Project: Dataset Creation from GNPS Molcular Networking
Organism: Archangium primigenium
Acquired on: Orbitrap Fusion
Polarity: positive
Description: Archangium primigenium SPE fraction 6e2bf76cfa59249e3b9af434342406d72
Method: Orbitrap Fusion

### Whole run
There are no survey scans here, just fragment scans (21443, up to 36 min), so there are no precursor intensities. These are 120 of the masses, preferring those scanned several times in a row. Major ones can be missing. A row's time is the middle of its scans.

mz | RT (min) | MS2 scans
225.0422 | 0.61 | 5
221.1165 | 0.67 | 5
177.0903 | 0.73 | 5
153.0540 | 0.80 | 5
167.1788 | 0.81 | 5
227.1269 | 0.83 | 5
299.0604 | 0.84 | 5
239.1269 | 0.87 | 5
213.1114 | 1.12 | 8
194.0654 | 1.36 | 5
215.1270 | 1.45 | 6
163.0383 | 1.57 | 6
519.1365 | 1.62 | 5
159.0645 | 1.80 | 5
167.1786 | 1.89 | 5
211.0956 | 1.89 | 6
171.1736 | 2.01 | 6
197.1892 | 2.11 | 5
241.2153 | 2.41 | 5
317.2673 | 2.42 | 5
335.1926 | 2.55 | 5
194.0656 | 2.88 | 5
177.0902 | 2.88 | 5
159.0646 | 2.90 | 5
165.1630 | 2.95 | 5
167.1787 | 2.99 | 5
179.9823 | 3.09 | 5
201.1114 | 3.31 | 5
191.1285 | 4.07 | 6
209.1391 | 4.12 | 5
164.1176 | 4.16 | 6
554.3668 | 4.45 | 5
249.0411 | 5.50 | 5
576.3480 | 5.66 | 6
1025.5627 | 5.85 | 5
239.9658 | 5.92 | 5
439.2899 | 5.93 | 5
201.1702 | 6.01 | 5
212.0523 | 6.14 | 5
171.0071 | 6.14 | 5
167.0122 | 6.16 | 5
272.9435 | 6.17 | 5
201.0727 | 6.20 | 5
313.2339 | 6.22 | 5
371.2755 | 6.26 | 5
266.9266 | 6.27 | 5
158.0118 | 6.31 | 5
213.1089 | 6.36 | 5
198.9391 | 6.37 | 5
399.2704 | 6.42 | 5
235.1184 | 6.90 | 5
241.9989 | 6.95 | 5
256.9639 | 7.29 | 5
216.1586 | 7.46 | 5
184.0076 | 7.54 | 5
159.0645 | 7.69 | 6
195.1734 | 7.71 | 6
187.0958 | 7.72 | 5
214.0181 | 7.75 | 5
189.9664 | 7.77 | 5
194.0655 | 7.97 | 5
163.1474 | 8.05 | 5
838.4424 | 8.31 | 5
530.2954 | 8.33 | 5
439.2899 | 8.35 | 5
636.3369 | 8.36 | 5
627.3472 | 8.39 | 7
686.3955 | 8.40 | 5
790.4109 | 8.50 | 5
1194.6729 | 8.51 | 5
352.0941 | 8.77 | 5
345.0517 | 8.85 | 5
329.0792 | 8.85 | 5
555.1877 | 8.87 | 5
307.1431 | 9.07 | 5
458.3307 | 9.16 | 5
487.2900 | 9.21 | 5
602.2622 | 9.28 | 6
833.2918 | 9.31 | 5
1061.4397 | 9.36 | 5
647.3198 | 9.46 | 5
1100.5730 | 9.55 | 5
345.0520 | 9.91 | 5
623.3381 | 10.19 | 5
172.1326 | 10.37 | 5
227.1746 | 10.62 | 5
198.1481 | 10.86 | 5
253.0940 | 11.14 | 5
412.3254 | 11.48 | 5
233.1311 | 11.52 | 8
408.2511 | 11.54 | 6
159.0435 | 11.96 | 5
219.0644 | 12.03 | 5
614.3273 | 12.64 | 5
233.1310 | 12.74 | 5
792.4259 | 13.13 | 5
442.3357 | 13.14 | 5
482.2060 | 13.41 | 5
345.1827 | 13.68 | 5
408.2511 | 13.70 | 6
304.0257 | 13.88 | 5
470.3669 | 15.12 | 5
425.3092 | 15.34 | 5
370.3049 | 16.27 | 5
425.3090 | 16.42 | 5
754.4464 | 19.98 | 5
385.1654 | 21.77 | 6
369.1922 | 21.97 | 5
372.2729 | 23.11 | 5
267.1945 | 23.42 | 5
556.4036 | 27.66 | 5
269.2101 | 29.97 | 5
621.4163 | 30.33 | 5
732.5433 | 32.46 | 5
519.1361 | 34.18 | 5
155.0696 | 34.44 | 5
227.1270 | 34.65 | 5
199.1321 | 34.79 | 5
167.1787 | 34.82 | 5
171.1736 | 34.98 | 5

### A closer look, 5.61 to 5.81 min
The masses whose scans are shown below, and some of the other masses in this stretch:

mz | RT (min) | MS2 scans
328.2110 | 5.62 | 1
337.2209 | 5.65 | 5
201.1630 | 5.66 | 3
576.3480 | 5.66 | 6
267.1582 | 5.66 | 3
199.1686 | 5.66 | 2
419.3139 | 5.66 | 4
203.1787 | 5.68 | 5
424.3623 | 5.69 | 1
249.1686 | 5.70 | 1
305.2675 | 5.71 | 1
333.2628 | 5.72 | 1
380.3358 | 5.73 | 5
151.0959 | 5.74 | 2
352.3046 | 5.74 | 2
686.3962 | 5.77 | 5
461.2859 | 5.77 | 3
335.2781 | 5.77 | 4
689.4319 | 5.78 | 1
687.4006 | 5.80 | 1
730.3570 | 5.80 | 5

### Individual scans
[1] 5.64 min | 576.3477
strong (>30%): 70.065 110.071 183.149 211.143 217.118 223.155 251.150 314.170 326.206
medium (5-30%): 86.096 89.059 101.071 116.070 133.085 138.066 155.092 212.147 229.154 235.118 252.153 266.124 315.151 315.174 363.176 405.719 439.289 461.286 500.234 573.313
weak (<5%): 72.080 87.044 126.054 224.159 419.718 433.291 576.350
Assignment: Ion C28H46N7O6+, likely [M+H]+ of C28H45N7O6; structure open. Estimated probability 1.00. Likely class: Polypeptides.
Peaks: 70.065: C4H8N+; 72.080: C4H10N+; 86.096: C5H12N+; 87.044: C4H7O2+; 101.071: C4H9N2O+; 110.071: C5H8N3+; 116.070: C5H10NO2+; 126.054: C6H8NO2+; 138.066: C6H8N3O+; 155.092: C6H11N4O+; 183.149: C10H19N2O+; 211.143: C11H19N2O2+; 217.118: C9H17N2O4+; 223.155: C11H19N4O+; 229.154: C11H21N2O3+; 235.118: C11H15N4O2+; 251.150: C12H19N4O2+; 266.124: C11H16N5O3+; 314.170: C14H24N3O5+; 326.206: C16H28N3O4+; 363.176: C16H23N6O4+; 433.291: C22H37N6O3+ loss of C6H9NO3; 439.289: C22H39N4O5+ loss of C6H7N3O; 461.286: C23H37N6O4+ loss of C5H9NO2; 576.350: precursor

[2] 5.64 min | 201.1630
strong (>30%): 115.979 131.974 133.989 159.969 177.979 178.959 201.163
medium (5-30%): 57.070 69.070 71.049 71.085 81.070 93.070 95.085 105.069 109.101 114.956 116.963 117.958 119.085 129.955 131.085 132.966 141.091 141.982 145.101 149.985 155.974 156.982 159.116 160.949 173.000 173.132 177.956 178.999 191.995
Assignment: Ion formula probably C15H21+. Much of the strong signal is not assigned to this ion.

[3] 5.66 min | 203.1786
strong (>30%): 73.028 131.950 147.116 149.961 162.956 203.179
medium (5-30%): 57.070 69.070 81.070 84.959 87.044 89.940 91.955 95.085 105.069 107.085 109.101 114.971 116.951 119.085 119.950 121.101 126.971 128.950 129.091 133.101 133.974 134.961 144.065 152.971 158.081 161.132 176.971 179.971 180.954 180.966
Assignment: Ion formula C15H23+; adduct and structure open. Much of the strong signal is not assigned to this ion.

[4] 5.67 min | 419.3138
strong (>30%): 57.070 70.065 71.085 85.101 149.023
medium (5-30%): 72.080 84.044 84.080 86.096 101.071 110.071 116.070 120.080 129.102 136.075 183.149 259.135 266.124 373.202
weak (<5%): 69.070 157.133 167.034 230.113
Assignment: Small ions: 136.075 C8H10NO+, 129.102 C6H13N2O+, 120.080 C8H10N+, 116.070 C5H10NO2+, 110.071 C5H8N3+, 101.071 C4H9N2O+, 86.096 C5H12N+, 85.101 C6H13+, 84.080 C5H10N+, 84.044 C4H6NO+, 72.080 C4H10N+, 71.085 C5H11+, 70.065 C4H8N+, 57.070 C4H9+. Commonly read as 86.096 (leucine or isoleucine immonium), 70.065 (proline immonium), though other structures fit.

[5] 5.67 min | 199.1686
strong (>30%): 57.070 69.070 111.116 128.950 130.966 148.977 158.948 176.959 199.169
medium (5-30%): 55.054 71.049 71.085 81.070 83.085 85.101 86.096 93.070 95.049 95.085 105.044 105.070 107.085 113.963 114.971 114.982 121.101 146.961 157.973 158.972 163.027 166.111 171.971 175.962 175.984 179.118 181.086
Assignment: Small ions: 111.116 C8H15+, 95.085 C7H11+, 85.101 C6H13+, 83.085 C6H11+, 81.070 C6H9+, 71.085 C5H11+, 71.049 C4H7O+, 69.070 C5H9+, 57.070 C4H9+, 55.054 C4H7+.

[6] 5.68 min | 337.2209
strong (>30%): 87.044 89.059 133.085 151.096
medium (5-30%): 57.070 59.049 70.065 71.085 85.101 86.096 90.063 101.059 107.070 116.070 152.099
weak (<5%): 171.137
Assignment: Small ions: 151.096 C6H15O4+, 133.085 C6H13O3+, 116.070 C5H10NO2+, 107.070 C4H11O3+, 101.059 C5H9O2+, 89.059 C4H9O2+, 87.044 C4H7O2+, 86.096 C5H12N+, 85.101 C6H13+, 71.085 C5H11+, 70.065 C4H8N+, 59.049 C3H7O+, 57.070 C4H9+. Commonly read as 133.085 (polyethylene glycol unit), 89.059 (polyethylene glycol unit), 70.065 (proline immonium), though other structures fit.

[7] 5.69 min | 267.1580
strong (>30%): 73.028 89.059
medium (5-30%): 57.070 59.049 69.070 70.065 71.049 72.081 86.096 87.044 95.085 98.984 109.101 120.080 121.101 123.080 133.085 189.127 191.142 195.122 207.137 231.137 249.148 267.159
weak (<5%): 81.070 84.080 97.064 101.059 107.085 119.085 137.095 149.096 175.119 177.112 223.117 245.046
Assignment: Small ions: 133.085 C6H13O3+, 123.080 C8H11O+, 121.101 C9H13+, 120.080 C8H10N+, 109.101 C8H13+, 95.085 C7H11+, 89.059 C4H9O2+, 87.044 C4H7O2+, 86.096 C5H12N+, 73.028 C3H5O2+, 72.081 C4H10N+, 71.049 C4H7O+, 70.065 C4H8N+, 69.070 C5H9+, 59.049 C3H7O+, 57.070 C4H9+. Commonly read as 133.085 (polyethylene glycol unit), 120.080 (phenylalanine immonium), 89.059 (polyethylene glycol unit), though other structures fit.

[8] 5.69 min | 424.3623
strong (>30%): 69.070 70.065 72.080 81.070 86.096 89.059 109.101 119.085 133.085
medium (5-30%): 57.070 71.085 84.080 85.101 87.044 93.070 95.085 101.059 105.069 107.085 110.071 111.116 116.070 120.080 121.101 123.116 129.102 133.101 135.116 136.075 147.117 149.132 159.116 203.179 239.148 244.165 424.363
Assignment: Small ions: 159.116 C12H15+, 149.132 C11H17+, 136.075 C8H10NO+, 135.116 C10H15+, 133.101 C10H13+, 133.085 C6H13O3+, 129.102 C6H13N2O+, 123.116 C9H15+, 121.101 C9H13+, 120.080 C8H10N+, 119.085 C9H11+, 116.070 C5H10NO2+, 111.116 C8H15+, 110.071 C5H8N3+, 109.101 C8H13+, 107.085 C8H11+, 105.069 C8H9+, 101.059 C5H9O2+, 95.085 C7H11+, 93.070 C7H9+, 89.059 C4H9O2+, 87.044 C4H7O2+, 86.096 C5H12N+, 85.101 C6H13+, 84.080 C5H10N+, 81.070 C6H9+, 72.080 C4H10N+, 71.085 C5H11+, 70.065 C4H8N+, 69.070 C5H9+, 57.070 C4H9+. Commonly read as 133.085 (polyethylene glycol unit), 120.080 (phenylalanine immonium), 110.071 (histidine immonium), though other structures fit.

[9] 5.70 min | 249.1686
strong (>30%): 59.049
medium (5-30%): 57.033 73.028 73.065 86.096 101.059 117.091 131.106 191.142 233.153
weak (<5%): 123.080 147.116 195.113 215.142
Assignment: Ion formula C12H25O5+; adduct and structure open. Estimated probability 0.97.
Peaks: 57.033: C3H5O+ loss of C9H20O4; 59.049: C3H7O+ loss of C9H18O4; 73.028: C3H5O2+ loss of C9H20O3; 73.065: C4H9O+ loss of C8H16O4; 101.059: C5H9O2+ loss of C7H16O3; 117.091: C6H13O2+ loss of C6H12O3; 123.080: C8H11O+; 131.106: C7H15O2+ loss of C5H10O3; 147.116: C11H15+

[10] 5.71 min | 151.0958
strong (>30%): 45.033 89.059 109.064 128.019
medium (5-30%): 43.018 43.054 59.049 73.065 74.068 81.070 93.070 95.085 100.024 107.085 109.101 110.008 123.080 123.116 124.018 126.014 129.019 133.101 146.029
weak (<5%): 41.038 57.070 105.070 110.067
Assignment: Ion formula C6H15O4+; adduct and structure open. Possibly formed in the source.

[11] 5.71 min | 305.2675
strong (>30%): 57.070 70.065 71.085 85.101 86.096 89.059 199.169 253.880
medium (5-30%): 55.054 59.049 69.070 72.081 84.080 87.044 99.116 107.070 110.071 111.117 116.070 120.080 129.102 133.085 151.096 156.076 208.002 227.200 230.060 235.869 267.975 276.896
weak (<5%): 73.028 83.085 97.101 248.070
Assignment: Small ions: 151.096 C6H15O4+, 133.085 C6H13O3+, 107.070 C4H11O3+, 99.116 C7H15+, 89.059 C4H9O2+, 87.044 C4H7O2+, 86.096 C5H12N+, 85.101 C6H13+, 84.080 C5H10N+, 72.081 C4H10N+, 71.085 C5H11+, 70.065 C4H8N+, 69.070 C5H9+, 59.049 C3H7O+, 57.070 C4H9+, 55.054 C4H7+. Commonly read as 133.085 (polyethylene glycol unit), 89.059 (polyethylene glycol unit), 86.096 (leucine or isoleucine immonium), though other structures fit.

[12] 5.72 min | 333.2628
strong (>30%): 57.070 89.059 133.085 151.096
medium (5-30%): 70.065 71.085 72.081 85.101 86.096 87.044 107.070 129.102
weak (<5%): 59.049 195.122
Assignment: Small ions: 151.096 C6H15O4+, 133.085 C6H13O3+, 129.102 C6H13N2O+, 107.070 C4H11O3+, 89.059 C4H9O2+, 87.044 C4H7O2+, 86.096 C5H12N+, 85.101 C6H13+, 72.081 C4H10N+, 71.085 C5H11+, 70.065 C4H8N+, 57.070 C4H9+. Commonly read as 133.085 (polyethylene glycol unit), 89.059 (polyethylene glycol unit), 86.096 (leucine or isoleucine immonium), though other structures fit.

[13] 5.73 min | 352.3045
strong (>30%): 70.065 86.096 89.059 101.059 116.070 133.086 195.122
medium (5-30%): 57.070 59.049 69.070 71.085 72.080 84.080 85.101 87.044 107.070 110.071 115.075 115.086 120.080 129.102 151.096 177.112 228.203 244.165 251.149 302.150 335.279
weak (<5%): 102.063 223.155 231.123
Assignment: Ion formula C18H42NO5+; adduct and structure open. Estimated probability 0.99. Likely class: Organooxygen compounds.
Peaks: 57.070: C4H9+; 59.049: C3H7O+; 69.070: C5H9+; 71.085: C5H11+; 85.101: C6H13+; 87.044: C4H7O2+; 101.059: C5H9O2+; 107.070: C4H11O3+; 115.075: C6H11O2+; 151.096: C6H15O4+; 195.122: C8H19O5+ loss of C10H23N

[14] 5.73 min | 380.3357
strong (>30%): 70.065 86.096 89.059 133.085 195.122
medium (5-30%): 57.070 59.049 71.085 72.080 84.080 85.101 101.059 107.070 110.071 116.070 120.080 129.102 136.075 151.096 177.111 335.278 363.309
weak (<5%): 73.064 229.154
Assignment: Ion formula C20H46NO5+; adduct and structure open. Estimated probability 0.96. Likely class: Organooxygen compounds.
Peaks: 57.070: C4H9+; 59.049: C3H7O+; 71.085: C5H11+; 73.064: C4H9O+; 85.101: C6H13+; 101.059: C5H9O2+; 107.070: C4H11O3+; 151.096: C6H15O4+; 195.122: C8H19O5+ loss of C12H27N; 335.278: C18H39O5+ loss of C2H7N; 363.309: C20H43O5+ loss of NH3

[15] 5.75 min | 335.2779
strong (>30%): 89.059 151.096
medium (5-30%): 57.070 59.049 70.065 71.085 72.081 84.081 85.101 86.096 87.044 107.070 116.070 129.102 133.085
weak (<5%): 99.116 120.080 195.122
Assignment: Small ions: 151.096 C6H15O4+, 133.085 C6H13O3+, 129.102 C6H13N2O+, 116.070 C5H10NO2+, 107.070 C4H11O3+, 89.059 C4H9O2+, 87.044 C4H7O2+, 86.096 C5H12N+, 85.101 C6H13+, 84.081 C5H10N+, 72.081 C4H10N+, 71.085 C5H11+, 70.065 C4H8N+, 59.049 C3H7O+, 57.070 C4H9+. Commonly read as 133.085 (polyethylene glycol unit), 89.059 (polyethylene glycol unit), 86.096 (leucine or isoleucine immonium), though other structures fit.

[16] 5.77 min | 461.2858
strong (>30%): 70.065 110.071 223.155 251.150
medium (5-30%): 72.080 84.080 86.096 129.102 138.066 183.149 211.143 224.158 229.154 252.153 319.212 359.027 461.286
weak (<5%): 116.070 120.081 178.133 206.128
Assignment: Small ions: 138.066 C6H8N3O+, 129.102 C6H13N2O+, 110.071 C5H8N3+, 86.096 C5H12N+, 84.080 C5H10N+, 72.080 C4H10N+, 70.065 C4H8N+. Commonly read as 110.071 (histidine immonium), 86.096 (leucine or isoleucine immonium), 70.065 (proline immonium), though other structures fit.

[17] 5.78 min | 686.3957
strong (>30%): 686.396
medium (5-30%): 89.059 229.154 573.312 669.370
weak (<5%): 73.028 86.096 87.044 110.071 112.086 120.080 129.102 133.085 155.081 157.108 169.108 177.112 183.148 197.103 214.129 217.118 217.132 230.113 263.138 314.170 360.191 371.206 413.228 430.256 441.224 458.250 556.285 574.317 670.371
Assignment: Ion C33H52N9O7+, likely [M+H]+ of C33H51N9O7; structure open. Estimated probability 0.72.
Peaks: 73.028: C3H5O2+; 86.096: C5H12N+; 87.044: C4H7O2+; 110.071: C5H8N3+; 112.086: C5H10N3+; 120.080: C8H10N+; 129.102: C6H13N2O+; 155.081: C7H11N2O2+; 157.108: C6H13N4O+; 169.108: C7H13N4O+; 183.148: C10H19N2O+; 197.103: C8H13N4O2+; 214.129: C8H16N5O2+; 217.118: C9H17N2O4+; 217.132: C13H17N2O+; 229.154: C11H21N2O3+; 230.113: C9H16N3O4+; 263.138: C14H19N2O3+; 314.170: C14H24N3O5+; 413.228: C21H29N6O3+; 441.224: C22H29N6O4+; 458.250: C22H32N7O4+; 556.285: C27H38N7O6+ loss of C6H14N2O; 573.312: C27H41N8O6+ loss of C6H11NO; 669.370: C33H49N8O7+ loss of NH3; 686.396: precursor

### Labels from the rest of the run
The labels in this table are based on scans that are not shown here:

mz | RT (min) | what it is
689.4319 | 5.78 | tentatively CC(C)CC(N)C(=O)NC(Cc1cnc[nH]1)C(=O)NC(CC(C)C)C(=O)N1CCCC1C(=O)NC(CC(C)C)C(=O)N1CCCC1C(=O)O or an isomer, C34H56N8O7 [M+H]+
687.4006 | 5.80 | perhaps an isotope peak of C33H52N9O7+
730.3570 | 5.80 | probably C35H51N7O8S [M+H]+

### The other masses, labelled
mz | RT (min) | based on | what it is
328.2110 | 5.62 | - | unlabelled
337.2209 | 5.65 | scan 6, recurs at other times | unlabelled (perhaps background, or a peak's tail)
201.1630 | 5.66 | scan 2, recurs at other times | tentatively C15H21+ (the spectrum may be mixed) (perhaps background, or a peak's tail)
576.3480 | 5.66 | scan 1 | probably C28H45N7O6 [M+H]+
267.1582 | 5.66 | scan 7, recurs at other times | unlabelled (perhaps background, or a peak's tail)
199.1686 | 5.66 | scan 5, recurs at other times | unlabelled (perhaps background, or a peak's tail)
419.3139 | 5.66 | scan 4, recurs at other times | unlabelled (perhaps background, or a peak's tail)
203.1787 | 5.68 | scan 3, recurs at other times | probably C15H23+ (the spectrum may be mixed) (perhaps background, or a peak's tail)
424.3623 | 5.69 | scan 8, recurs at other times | unlabelled (perhaps background, or a peak's tail)
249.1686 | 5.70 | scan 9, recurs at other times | C12H25O5+ (perhaps background, or a peak's tail)
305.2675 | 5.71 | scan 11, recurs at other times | unlabelled (perhaps background, or a peak's tail)
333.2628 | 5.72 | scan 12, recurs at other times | unlabelled (perhaps background, or a peak's tail)
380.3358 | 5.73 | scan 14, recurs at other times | C20H46NO5+ (perhaps background, or a peak's tail)
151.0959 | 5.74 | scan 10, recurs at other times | probably C6H15O4+ (perhaps background, or a peak's tail)
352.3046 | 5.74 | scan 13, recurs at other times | C18H42NO5+ (perhaps background, or a peak's tail)
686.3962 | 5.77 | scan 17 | probably C33H51N9O7 [M+H]+
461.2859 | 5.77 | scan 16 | unlabelled
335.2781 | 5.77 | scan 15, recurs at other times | unlabelled (perhaps background, or a peak's tail)